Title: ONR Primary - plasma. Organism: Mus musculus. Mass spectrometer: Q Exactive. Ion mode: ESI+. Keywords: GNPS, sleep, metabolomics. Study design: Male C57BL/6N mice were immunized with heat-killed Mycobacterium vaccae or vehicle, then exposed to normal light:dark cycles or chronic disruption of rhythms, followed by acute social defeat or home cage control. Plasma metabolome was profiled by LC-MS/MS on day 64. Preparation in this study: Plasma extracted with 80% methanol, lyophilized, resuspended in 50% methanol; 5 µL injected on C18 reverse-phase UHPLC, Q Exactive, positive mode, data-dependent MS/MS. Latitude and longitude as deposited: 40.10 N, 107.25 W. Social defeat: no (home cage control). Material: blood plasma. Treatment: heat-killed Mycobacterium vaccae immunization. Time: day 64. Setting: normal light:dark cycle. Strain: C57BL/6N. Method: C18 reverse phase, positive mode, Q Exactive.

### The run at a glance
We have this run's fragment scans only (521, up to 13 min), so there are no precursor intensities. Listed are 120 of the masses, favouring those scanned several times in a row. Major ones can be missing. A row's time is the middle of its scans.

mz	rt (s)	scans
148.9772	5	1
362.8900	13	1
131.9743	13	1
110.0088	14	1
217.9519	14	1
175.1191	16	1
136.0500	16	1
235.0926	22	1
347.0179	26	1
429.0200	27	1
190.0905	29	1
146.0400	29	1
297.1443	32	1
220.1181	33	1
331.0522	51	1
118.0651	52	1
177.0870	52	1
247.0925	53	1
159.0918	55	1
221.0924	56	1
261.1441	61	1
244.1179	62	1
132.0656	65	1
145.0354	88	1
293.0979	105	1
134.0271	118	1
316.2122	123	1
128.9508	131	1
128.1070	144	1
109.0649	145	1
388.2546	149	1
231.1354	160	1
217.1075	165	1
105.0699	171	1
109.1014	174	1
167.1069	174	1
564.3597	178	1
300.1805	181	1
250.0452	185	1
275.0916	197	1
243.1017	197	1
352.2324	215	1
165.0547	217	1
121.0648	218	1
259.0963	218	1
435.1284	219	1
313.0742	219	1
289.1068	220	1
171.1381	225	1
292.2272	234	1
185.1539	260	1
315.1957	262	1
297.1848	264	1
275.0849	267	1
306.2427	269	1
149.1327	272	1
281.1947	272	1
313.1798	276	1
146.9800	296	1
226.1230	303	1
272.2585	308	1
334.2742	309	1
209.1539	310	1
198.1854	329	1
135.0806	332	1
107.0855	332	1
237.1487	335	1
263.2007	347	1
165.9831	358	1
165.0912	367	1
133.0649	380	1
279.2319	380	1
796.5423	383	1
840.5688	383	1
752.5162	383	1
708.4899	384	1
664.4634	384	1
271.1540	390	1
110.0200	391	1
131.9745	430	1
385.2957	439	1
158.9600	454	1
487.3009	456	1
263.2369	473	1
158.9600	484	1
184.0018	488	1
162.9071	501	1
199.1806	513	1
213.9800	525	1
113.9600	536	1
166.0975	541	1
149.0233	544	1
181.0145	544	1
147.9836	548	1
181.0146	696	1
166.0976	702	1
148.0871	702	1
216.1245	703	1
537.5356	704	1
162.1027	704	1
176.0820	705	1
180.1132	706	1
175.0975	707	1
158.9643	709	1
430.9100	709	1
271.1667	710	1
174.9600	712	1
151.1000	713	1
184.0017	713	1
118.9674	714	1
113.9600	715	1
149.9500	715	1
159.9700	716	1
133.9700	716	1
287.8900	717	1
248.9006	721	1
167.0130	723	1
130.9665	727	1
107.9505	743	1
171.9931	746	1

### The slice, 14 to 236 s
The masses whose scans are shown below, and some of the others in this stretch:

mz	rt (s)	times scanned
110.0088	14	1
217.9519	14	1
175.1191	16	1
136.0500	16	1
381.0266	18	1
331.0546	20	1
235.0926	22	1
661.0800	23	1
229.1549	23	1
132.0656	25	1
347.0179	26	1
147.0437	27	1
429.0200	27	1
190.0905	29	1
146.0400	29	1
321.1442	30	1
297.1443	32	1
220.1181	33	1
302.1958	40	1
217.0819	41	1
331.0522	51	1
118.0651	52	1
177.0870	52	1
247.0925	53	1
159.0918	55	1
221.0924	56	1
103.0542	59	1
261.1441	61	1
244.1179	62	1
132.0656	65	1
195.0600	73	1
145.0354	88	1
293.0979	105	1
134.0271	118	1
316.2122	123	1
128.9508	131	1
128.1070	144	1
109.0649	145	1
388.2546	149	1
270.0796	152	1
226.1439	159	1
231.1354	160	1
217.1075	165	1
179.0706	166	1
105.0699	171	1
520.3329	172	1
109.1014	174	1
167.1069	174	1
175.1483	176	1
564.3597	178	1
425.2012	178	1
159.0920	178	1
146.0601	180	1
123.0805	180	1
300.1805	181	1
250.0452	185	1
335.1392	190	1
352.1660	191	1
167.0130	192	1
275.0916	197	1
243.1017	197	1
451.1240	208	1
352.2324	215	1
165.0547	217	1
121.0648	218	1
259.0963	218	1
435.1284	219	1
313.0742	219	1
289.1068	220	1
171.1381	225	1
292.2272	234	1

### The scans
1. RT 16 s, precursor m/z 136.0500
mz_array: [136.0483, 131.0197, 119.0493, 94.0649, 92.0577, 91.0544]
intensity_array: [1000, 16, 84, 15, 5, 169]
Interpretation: No confident match or formula.

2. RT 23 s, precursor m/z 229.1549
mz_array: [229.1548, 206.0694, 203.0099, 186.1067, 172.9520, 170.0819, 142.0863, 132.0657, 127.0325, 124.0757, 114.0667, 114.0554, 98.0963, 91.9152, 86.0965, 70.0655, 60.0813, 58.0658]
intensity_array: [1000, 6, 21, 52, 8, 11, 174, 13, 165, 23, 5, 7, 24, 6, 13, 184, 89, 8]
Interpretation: The ion is C11H21N2O3+. Likely class: Carboxylic acids and derivatives.
Peak formulas, by exact mass:
m/z 229.1548 C11H21N2O3+ (precursor)
m/z 170.0819 C8H12NO3+
m/z 142.0863 C7H12NO2+
m/z 132.0657 C5H10NO3+
m/z 124.0757 C7H10NO+
m/z 98.0963 C6H12N+
m/z 86.0965 C5H12N+
m/z 70.0655 C4H8N+
m/z 60.0813 C3H10N+
m/z 58.0658 C3H8N+

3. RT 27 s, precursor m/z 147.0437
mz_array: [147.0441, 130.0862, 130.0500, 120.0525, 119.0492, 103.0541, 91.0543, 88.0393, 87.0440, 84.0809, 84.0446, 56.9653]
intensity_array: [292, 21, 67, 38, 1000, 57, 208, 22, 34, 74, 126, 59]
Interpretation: The ion is C9H7O2+.
Peak formulas, by exact mass:
m/z 147.0441 C9H7O2+ (precursor)
m/z 119.0492 C8H7O+
m/z 103.0541 C8H7+
m/z 91.0543 C7H7+

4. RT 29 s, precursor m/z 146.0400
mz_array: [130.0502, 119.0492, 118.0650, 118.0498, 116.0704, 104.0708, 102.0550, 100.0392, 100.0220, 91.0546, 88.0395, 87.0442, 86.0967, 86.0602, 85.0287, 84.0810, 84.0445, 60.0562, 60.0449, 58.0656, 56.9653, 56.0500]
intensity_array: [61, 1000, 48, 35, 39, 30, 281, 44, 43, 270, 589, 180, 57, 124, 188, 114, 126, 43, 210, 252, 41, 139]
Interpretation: By mass alone: 87.0442 C4H7O2+, 86.0602 C4H8NO+, 85.0287 C4H5O2+, 84.0445 C4H6NO+, 60.0449 C2H6NO+, 58.0656 C3H8N+, 56.0500 C3H6N+.

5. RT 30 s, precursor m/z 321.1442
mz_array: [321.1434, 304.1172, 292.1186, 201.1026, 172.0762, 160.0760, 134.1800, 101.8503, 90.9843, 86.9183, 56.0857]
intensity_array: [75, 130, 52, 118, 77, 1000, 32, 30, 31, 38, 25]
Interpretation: Best ion formula, uncertain: C16H21N2O5+. This ion alone may not settle the call.
Peak formulas, by exact mass:
m/z 321.1434 C16H21N2O5+ (precursor)
m/z 304.1172 C16H18NO5+
m/z 292.1186 C15H18NO5+
m/z 201.1026 C12H13N2O+
m/z 172.0762 C11H10NO+
m/z 160.0760 C10H10NO+

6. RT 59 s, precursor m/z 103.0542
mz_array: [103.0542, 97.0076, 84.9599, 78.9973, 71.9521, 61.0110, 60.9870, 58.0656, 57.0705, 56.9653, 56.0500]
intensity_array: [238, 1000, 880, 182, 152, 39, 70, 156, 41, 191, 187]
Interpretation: No confident match or formula.

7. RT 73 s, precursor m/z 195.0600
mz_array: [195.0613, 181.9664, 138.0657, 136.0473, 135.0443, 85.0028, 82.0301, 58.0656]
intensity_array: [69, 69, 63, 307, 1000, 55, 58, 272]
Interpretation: Not annotated.

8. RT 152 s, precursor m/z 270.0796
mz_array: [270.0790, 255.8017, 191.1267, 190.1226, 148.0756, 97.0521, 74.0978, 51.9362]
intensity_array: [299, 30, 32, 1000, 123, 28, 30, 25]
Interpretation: Neutral losses: SO3 to 190.1226. Formula candidates: C12H16NO4S+, score 0.81. If right, neutral C12H15NO4S, [M+H]+. Under C12H16NO4S+: assigned ions: 190.1226 C12H16NO+, 148.0756 C9H10NO+.

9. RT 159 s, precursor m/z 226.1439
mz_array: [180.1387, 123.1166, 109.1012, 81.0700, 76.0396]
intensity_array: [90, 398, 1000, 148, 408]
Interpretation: The ion is C12H20NO3+. Likely class: Carboxylic acids and derivatives.
Peak formulas, by exact mass:
m/z 180.1387 C11H18NO+
m/z 123.1166 C9H15+
m/z 109.1012 C8H13+
m/z 81.0700 C6H9+
m/z 76.0396 C2H6NO2+

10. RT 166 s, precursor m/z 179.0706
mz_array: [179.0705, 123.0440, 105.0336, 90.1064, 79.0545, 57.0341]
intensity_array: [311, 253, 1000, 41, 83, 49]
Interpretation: The ion is C10H11O3+. Likely class: Benzene and substituted derivatives.
Structure candidates, most likely first:
oxiran-2-ylmethyl benzoate, O=C(OCC1CO1)c1ccccc1 as [M+H]+ (0.08)
2,3-dihydroxypropyl benzoate, O=C(OCC(O)CO)c1ccccc1 as [M+H-H2O]+ (0.05)
O=C(OCC=CO)c1ccccc1 as [M+H]+ (in silico) (0.03)
none of these (0.84)
Peak formulas, by exact mass:
m/z 179.0705 C10H11O3+ (precursor)
m/z 123.0440 C7H7O2+
m/z 105.0336 C7H5O+
m/z 79.0545 C6H7+
m/z 57.0341 C3H5O+

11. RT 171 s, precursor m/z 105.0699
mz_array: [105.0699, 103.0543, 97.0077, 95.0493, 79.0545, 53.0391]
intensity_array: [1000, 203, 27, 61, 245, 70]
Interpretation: The ion is C8H9+.
Peak formulas, by exact mass:
m/z 105.0699 C8H9+ (precursor)
m/z 79.0545 C6H7+
m/z 53.0391 C4H5+

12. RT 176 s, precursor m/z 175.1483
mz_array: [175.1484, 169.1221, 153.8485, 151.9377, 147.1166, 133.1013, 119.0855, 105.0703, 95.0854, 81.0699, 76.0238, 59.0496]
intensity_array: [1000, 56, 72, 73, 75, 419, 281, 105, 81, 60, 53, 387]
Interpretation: The ion is C13H19+.
Peak formulas, by exact mass:
m/z 175.1484 C13H19+ (precursor)
m/z 147.1166 C11H15+
m/z 133.1013 C10H13+
m/z 119.0855 C9H11+
m/z 105.0703 C8H9+
m/z 95.0854 C7H11+
m/z 81.0699 C6H9+

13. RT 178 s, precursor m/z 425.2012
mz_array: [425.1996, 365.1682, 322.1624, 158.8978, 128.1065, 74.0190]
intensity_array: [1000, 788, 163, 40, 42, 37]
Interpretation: Formula candidates: C23H29N4O2S+, score 0.18.

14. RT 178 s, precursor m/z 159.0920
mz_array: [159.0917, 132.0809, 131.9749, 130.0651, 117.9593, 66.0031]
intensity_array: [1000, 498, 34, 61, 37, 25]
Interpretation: C10H11N2+; most likely C10H10N2 as [M+H]+. No structure assigned.
Structure candidates for C10H10N2 [M+H]+, most likely first:
6-methyl-5,7-dihydrocyclopenta[b]pyridine-6-carbonitrile, CC1(C#N)Cc2cccnc2C1 (0.16)
5,6,7,8-tetrahydroisoquinoline-5-carbonitrile, N#CC1CCCc2cnccc21 (0.08)
7-isocyano-5-methyl-6,7-dihydro-5H-cyclopenta[b]pyridine, [C-]#[N+]C1CC(C)c2cccnc21 (0.08)
5,6,7,8-tetrahydroquinoline-6-carbonitrile, N#CC1CCc2ncccc2C1 (0.07)
none of these (0.61)
Peak formulas, by exact mass:
m/z 159.0917 C10H11N2+ (precursor)
m/z 132.0809 C9H10N+
m/z 130.0651 C9H8N+

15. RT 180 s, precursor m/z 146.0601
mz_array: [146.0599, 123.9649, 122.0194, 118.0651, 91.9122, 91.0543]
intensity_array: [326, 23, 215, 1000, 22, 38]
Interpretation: The ion is C9H8NO+. Likely class: Indoles and derivatives.
Peak formulas, by exact mass:
m/z 146.0599 C9H8NO+ (precursor)
m/z 118.0651 C8H8N+

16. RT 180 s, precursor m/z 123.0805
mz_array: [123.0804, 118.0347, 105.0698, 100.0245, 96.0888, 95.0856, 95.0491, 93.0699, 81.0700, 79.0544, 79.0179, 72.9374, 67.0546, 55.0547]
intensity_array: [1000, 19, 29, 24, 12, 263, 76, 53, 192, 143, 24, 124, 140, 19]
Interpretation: The ion is C8H11O+.
Peak formulas, by exact mass:
m/z 123.0804 C8H11O+ (precursor)
m/z 105.0698 C8H9+
m/z 95.0856 C7H11+
m/z 95.0491 C6H7O+
m/z 93.0699 C7H9+
m/z 81.0700 C6H9+
m/z 79.0544 C6H7+
m/z 79.0179 C5H3O+
m/z 67.0546 C5H7+
m/z 55.0547 C4H7+

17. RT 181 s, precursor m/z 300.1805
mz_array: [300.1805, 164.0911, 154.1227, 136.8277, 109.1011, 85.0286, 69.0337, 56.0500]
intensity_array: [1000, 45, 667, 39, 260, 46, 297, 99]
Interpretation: The ion is C15H26NO5+.
Peak formulas, by exact mass:
m/z 300.1805 C15H26NO5+ (precursor)
m/z 164.0911 C6H14NO4+
m/z 154.1227 C9H16NO+
m/z 109.1011 C8H13+
m/z 85.0286 C4H5O2+
m/z 69.0337 C4H5O+
m/z 56.0500 C3H6N+

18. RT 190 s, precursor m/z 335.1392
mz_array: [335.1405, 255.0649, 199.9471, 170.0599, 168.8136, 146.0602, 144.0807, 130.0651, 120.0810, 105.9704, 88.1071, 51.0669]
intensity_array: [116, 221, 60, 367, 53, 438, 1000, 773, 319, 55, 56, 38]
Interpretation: The ion is C20H19N2O3+.
Peak formulas, by exact mass:
m/z 335.1405 C20H19N2O3+ (precursor)
m/z 170.0599 C11H8NO+
m/z 146.0602 C9H8NO+
m/z 144.0807 C10H10N+
m/z 130.0651 C9H8N+
m/z 120.0810 C8H10N+

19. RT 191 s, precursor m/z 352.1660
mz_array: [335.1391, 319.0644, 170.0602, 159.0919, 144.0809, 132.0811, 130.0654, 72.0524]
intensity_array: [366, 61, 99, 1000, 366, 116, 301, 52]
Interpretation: Level 2: Trp-Phe | C20H21N3O3 | [M+H]+ | NC(Cc1c[nH]c2ccccc12)C(=O)NC(Cc1ccccc1)C(=O)O. (Organic acids and derivatives > Carboxylic acids and derivatives).
Peak formulas, by exact mass:
m/z 335.1391 C20H19N2O3+
m/z 170.0602 C11H8NO+
m/z 159.0919 C10H11N2+ tryptophan immonium
m/z 144.0809 C10H10N+
m/z 132.0811 C9H10N+ (piece *Cc1c[nH]c2ccccc12)
m/z 130.0654 C9H8N+ indolylmethyl (quinolinium)

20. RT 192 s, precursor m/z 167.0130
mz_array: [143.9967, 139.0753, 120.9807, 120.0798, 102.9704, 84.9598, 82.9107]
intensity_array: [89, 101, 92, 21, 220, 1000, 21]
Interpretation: Likely inorganic or metal-containing ion.

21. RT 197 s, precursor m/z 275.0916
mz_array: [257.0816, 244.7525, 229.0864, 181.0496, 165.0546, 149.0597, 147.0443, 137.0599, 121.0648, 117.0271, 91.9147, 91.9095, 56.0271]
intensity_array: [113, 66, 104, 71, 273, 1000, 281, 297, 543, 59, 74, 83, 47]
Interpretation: C15H15O5+; most likely C15H14O5 as [M+H]+. No structure assigned. Likely class: Stilbenes.
Structure candidates for C15H14O5 [M+H]+, most likely first:
6'-Hydroxy-O-desmethylangolensin, CC(C(=O)c1c(O)cc(O)cc1O)c1ccc(O)cc1 (0.27)
3'-Hydroxy-O-desmethylangolensin, CC(C(=O)c1ccc(O)c(O)c1O)c1ccc(O)cc1 (0.17)
5'-Hydroxy-O-desmethylangolensin, CC(C(=O)c1cc(O)c(O)cc1O)c1ccc(O)cc1 (0.14)
2,5-dihydroxy-4-[1-(4-hydroxyphenyl)ethyl]benzoic acid, CC(c1ccc(O)cc1)c1cc(O)c(C(=O)O)cc1O (0.04)
none of these (0.38)
Peak formulas, by exact mass:
m/z 257.0816 C15H13O4+
m/z 229.0864 C14H13O3+
m/z 181.0496 C9H9O4+
m/z 165.0546 C9H9O3+
m/z 149.0597 C9H9O2+
m/z 147.0443 C9H7O2+
m/z 137.0599 C8H9O2+
m/z 121.0648 C8H9O+

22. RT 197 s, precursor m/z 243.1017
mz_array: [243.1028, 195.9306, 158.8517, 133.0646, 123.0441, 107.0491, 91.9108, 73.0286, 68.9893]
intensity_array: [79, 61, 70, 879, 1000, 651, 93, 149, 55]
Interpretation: The ion is C15H15O3+. Likely class: Isoflavonoids.
Peak formulas, by exact mass:
m/z 243.1028 C15H15O3+ (precursor)
m/z 133.0646 C9H9O+
m/z 123.0441 C7H7O2+
m/z 107.0491 C7H7O+
m/z 73.0286 C3H5O2+

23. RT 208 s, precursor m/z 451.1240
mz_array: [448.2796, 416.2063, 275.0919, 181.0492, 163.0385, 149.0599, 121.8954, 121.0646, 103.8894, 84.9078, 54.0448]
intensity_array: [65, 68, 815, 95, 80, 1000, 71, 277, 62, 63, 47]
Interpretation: C21H23O11+; most likely C21H22O11 as [M+H]+. No structure assigned.
Peak formulas, by exact mass:
m/z 275.0919 C15H15O5+
m/z 181.0492 C9H9O4+
m/z 163.0385 C9H7O3+
m/z 149.0599 C9H9O2+
m/z 121.0646 C8H9O+

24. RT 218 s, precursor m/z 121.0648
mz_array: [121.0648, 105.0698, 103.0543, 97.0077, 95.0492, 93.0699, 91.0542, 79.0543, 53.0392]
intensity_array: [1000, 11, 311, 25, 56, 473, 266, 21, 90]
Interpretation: The ion is C8H9O+. Likely class: Benzene and substituted derivatives.
Peak formulas, by exact mass:
m/z 121.0648 C8H9O+ (precursor)
m/z 103.0543 C8H7+
m/z 95.0492 C6H7O+
m/z 93.0699 C7H9+
m/z 91.0542 C7H7+
m/z 79.0543 C6H7+
m/z 53.0392 C4H5+

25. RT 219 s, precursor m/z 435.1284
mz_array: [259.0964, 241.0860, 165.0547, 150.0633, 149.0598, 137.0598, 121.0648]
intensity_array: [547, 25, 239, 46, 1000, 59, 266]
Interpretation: The ion is C21H23O10+.
Peak formulas, by exact mass:
m/z 259.0964 C15H15O4+
m/z 165.0547 C9H9O3+
m/z 149.0598 C9H9O2+
m/z 137.0598 C8H9O2+
m/z 121.0648 C8H9O+

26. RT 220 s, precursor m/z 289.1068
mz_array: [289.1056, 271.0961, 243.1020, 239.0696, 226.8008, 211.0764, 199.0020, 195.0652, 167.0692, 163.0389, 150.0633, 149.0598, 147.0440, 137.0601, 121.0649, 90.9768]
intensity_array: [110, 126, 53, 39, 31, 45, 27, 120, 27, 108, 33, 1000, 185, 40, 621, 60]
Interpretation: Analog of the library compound (COc1ccc(CC(=O)c2c(O)cc(OC)cc2OC)cc1); mass difference -14.0157, -CH2. (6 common, 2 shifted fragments) Likely C16H16O5, observed as [M+H]+. The scaffold is a hypothesis.
Peak formulas, by exact mass:
m/z 289.1056 C16H17O5+ (precursor)
m/z 271.0961 C16H15O4+
m/z 243.1020 C15H15O3+
m/z 239.0696 C15H11O3+
m/z 195.0652 C10H11O4+
m/z 149.0598 C9H9O2+
m/z 137.0601 C8H9O2+
m/z 121.0649 C8H9O+

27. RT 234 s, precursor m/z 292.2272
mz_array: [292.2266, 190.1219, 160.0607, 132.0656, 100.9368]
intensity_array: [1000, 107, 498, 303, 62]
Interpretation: The ion is C18H30NO2+. This scan alone may not settle the call.

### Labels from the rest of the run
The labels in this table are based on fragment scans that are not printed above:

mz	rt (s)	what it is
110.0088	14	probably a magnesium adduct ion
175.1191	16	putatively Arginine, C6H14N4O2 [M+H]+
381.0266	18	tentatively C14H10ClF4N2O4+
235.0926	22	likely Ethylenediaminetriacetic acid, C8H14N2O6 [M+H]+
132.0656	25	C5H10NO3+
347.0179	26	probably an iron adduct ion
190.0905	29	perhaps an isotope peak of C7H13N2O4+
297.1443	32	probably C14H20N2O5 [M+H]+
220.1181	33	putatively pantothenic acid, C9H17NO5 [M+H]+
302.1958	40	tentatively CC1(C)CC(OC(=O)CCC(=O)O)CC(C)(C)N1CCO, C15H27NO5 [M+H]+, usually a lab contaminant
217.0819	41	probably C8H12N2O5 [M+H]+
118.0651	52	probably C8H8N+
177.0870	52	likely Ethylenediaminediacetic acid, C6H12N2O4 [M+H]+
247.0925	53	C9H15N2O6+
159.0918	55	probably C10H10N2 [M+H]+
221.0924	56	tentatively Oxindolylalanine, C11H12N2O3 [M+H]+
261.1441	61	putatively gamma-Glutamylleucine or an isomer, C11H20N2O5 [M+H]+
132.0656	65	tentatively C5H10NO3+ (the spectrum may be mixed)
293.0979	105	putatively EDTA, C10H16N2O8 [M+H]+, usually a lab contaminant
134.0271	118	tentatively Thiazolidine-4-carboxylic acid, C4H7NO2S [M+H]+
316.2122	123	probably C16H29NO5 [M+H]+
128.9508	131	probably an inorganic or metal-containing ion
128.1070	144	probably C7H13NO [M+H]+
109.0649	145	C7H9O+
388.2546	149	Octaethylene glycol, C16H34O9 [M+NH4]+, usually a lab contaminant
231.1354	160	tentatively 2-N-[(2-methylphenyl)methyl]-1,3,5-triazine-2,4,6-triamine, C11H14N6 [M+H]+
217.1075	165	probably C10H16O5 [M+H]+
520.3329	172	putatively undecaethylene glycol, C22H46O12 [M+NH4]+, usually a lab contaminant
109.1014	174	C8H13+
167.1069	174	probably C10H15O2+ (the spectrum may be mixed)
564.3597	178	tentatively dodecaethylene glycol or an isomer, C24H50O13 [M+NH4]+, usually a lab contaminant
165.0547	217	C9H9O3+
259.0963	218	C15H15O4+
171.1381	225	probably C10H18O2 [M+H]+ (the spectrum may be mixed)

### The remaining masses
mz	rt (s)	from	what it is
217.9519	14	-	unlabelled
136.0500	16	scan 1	unlabelled
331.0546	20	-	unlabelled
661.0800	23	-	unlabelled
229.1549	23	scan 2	C11H21N2O3+
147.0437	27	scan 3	C9H7O2+
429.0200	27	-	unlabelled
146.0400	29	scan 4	unlabelled
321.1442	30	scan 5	tentatively C16H21N2O5+
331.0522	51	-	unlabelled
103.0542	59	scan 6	unlabelled
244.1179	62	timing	probably [M+H-NH3]+ of the molecule that gives 261.1441 (putatively gamma-Glutamylleucine or an isomer)
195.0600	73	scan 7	unlabelled
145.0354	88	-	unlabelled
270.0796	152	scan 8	unlabelled
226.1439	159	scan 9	C12H20NO3+
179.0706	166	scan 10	C10H11O3+
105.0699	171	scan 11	C8H9+
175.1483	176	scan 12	C13H19+
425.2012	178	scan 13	unlabelled
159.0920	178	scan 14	probably C10H10N2 [M+H]+
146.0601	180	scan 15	C9H8NO+
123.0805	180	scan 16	C8H11O+
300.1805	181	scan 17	C15H26NO5+
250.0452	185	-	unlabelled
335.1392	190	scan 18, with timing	probably [M+H-NH3]+ of the molecule that gives 352.1660 (putatively Trp-Phe)
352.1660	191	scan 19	putatively Trp-Phe, C20H21N3O3 [M+H]+
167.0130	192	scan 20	probably an inorganic or metal-containing ion
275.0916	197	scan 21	probably C15H14O5 [M+H]+
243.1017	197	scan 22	C15H15O3+
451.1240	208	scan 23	probably C21H22O11 [M+H]+
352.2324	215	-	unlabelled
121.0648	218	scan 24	C8H9O+
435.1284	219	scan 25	C21H23O10+
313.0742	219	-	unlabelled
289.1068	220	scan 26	probably C16H16O5 [M+H]+
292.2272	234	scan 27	probably C18H30NO2+

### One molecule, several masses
- At 61 s, 2 masses probably come from one molecule, putatively gamma-Glutamylleucine or an isomer (C11H20N2O5): 261.1441 [M+H]+ and 244.1179 [M+H-NH3]+.
- At 191 s, 2 masses probably come from one molecule, putatively Trp-Phe (C20H21N3O3): 352.1660 [M+H]+ and 335.1392 [M+H-NH3]+.